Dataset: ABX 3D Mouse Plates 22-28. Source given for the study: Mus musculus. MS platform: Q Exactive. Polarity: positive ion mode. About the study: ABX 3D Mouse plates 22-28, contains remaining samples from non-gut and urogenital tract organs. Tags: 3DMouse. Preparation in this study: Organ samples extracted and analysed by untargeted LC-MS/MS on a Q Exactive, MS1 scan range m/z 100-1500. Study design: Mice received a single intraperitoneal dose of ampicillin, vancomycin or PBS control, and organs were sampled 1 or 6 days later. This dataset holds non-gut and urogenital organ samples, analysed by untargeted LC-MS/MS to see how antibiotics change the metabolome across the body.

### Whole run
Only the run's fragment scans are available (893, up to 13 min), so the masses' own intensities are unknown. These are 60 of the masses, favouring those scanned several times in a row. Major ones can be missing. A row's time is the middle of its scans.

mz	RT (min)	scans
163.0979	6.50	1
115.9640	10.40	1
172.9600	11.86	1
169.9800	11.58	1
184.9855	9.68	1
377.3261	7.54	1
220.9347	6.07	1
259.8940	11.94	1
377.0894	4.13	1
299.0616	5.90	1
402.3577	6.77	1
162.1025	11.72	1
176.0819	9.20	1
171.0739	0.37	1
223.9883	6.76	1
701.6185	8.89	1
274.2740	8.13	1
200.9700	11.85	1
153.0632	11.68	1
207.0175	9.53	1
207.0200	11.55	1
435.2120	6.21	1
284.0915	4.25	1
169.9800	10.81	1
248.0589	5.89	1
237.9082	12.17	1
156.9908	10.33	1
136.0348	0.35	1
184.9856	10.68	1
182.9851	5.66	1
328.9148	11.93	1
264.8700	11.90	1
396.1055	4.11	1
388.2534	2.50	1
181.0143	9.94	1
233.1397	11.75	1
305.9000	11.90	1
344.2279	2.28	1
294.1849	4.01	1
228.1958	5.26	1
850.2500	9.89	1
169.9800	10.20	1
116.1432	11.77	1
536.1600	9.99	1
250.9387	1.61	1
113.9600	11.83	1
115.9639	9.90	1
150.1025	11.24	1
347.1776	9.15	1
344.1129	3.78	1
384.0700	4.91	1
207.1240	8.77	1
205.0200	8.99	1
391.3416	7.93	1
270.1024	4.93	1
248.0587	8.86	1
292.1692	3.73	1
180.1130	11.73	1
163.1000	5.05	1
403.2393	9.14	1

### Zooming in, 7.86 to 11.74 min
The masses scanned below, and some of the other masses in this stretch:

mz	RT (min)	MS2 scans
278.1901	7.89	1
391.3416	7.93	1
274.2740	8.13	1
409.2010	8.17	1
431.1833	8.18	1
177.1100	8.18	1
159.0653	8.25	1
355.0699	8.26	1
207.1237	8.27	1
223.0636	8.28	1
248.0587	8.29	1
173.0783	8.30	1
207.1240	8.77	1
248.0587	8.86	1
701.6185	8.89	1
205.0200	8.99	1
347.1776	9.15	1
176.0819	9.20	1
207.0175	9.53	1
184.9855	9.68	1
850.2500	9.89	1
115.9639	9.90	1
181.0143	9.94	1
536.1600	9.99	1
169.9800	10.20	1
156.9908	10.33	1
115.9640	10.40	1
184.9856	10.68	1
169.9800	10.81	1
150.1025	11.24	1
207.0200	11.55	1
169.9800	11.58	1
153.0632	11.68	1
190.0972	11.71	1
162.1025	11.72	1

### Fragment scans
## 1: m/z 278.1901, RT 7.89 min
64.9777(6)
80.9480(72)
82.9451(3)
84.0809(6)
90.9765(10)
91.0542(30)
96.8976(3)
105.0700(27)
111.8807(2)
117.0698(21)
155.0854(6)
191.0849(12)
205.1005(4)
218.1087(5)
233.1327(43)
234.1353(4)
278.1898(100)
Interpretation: Ion formula C20H24N+; adduct and structure open. Likely class: Dibenzocycloheptenes.

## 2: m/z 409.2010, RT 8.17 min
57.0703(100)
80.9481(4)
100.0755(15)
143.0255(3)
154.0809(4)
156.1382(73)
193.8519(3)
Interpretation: Fragment formulas: 156.1382 C9H18NO+, 100.0755 C5H10NO+, 57.0703 C4H9+. [M+H]+ of C18H36N2O2S3; best candidate, uncertain: S-(dibutylcarbamoyldisulfanyl) N,N-dibutylcarbamothioate, CCCCN(CCCC)C(=O)SSSC(=O)N(CCCC)CCCC.
Possible structures for C18H36N2O2S3 [M+H]+ (probability): S-(dibutylcarbamoyldisulfanyl) N,N-dibutylcarbamothioate, CCCCN(CCCC)C(=O)SSSC(=O)N(CCCC)CCCC: 0.65; none of these: 0.35

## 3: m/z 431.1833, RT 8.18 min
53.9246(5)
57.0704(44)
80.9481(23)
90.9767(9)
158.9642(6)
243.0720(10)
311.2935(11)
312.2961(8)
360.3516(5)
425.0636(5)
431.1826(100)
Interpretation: Appears at about the same time as scan 2, and the two masses fit one molecule, C18H36N2O2S3, as [M+H]+ there and [M+Na]+ here. The ion is then C18H36N2NaO2S3+.

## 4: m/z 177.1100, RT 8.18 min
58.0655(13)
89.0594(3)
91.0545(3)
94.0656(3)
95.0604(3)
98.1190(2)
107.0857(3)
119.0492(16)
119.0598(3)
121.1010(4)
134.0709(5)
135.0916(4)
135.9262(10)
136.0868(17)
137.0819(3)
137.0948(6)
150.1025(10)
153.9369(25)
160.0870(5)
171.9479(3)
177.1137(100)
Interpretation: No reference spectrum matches. Formula: undetermined. Fragments with one fitting formula: 95.0604 C5H7N2+, 94.0656 C6H8N+, 89.0594 C4H9O2+, 58.0655 C3H8N+.

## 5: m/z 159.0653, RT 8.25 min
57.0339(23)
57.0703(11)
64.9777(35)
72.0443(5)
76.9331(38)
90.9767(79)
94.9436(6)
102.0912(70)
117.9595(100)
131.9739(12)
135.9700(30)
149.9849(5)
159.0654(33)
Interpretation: Likely inorganic or metal-containing ion. A better scan would help confirm this.

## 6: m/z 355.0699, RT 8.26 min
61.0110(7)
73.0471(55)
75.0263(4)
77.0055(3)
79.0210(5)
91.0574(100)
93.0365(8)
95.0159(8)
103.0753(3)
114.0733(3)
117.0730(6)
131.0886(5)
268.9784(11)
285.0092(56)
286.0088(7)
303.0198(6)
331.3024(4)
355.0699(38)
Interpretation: Likely siloxane background ion.

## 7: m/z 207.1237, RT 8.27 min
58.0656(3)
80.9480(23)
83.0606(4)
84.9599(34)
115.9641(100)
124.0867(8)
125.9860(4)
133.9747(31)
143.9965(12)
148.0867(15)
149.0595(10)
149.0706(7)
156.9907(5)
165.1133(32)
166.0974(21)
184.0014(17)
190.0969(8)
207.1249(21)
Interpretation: Best ion formula, uncertain: C10H15N4O+. This ion alone may not settle the call. Much of the strong signal is not assigned to this ion.

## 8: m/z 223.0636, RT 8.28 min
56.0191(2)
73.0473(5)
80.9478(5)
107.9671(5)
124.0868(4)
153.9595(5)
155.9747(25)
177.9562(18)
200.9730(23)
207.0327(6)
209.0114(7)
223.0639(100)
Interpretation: Likely inorganic or metal-containing ion. A better scan would help confirm this.

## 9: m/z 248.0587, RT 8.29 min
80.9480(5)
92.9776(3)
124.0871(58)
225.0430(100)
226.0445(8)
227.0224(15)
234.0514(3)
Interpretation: Likely siloxane background ion.

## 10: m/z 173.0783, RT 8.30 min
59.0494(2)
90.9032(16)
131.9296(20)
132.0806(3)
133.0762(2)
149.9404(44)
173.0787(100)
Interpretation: Likely inorganic or metal-containing ion.

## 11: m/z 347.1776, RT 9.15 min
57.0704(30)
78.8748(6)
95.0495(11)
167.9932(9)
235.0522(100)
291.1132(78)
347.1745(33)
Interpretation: Assigned ions: 291.1132 C16H20O3P+, 235.0522 C12H12O3P+, 57.0704 C4H9+. Ion C20H28O3P+, likely [M+H]+ of C20H27O3P; structure open. Likely class: Benzene and substituted derivatives.
Possible structures for C20H27O3P [M+H]+ (probability): CC(C)(C)c1ccc(O[PH](=O)Oc2ccc(C(C)(C)C)cc2)cc1 (in silico): 0.11; bis(4-butan-2-ylphenyl) hydrogen phosphite, CCC(C)c1ccc(OP(O)Oc2ccc(C(C)CC)cc2)cc1: 0.06; bis(3-tert-butylphenyl) hydrogen phosphite, CC(C)(C)c1cccc(OP(O)Oc2cccc(C(C)(C)C)c2)c1: 0.04; CC(C)(C)c1ccccc1O[PH](=O)Oc1ccccc1C(C)(C)C (in silico): 0.03; (4-tert-butylphenoxy)-(4-tert-butylphenyl)phosphinic acid, CC(C)(C)c1ccc(OP(=O)(O)c2ccc(C(C)(C)C)cc2)cc1: 0.03; none of these: 0.73

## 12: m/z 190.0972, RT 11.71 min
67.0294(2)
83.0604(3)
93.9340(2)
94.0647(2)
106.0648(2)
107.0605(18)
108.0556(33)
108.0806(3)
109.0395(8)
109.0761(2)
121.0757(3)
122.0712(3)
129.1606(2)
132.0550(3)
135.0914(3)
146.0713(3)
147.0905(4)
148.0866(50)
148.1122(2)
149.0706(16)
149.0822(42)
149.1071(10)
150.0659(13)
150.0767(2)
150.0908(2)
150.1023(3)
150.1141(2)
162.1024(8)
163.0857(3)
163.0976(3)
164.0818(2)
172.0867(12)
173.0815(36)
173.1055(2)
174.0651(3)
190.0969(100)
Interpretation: Ion formula C10H12N3O+; adduct and structure open.

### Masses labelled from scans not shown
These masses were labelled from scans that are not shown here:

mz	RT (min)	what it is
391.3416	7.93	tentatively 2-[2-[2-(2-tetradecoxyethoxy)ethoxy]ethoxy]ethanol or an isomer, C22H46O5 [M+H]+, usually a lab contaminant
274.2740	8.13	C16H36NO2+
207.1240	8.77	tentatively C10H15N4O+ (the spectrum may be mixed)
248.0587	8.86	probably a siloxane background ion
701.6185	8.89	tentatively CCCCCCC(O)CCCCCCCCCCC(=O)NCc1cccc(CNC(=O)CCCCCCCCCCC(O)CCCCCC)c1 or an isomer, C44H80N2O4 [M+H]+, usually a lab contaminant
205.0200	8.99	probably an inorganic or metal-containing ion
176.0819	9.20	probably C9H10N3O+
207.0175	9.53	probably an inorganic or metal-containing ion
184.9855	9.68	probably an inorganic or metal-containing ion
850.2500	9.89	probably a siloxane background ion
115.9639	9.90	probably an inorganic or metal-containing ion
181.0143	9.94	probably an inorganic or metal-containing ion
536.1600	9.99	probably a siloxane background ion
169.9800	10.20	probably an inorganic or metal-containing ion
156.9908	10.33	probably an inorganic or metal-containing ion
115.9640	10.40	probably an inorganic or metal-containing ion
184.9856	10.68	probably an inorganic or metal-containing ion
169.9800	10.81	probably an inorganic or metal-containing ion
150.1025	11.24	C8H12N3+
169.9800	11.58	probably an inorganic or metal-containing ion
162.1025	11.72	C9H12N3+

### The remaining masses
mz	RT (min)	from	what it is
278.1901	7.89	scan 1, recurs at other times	C20H24N+ (perhaps background, or a peak's tail)
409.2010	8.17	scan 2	tentatively S-(dibutylcarbamoyldisulfanyl) N,N-dibutylcarbamothioate, C18H36N2O2S3 [M+H]+, usually a lab contaminant
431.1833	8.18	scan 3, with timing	probably [M+Na]+ of the molecule that gives 409.2010 (C18H36N2O2S3), usually a lab contaminant
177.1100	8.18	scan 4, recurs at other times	not assigned (perhaps background, or a peak's tail)
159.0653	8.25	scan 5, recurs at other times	probably an inorganic or metal-containing ion (perhaps background, or a peak's tail)
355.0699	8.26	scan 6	probably a siloxane background ion
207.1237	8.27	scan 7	tentatively C10H15N4O+ (the spectrum may be mixed)
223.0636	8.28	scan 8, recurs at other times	probably an inorganic or metal-containing ion (perhaps background, or a peak's tail)
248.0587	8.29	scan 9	probably a siloxane background ion
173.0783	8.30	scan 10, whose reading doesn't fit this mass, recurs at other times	not assigned (perhaps background, or a peak's tail)
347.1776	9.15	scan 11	probably C20H27O3P [M+H]+
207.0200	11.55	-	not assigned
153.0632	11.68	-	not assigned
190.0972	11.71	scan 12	C10H12N3O+

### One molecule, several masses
- At 8.17 min, 2 masses probably come from one molecule, tentatively S-(dibutylcarbamoyldisulfanyl) N,N-dibutylcarbamothioate (C18H36N2O2S3), usually a lab contaminant: 409.2010 [M+H]+ and 431.1833 [M+Na]+.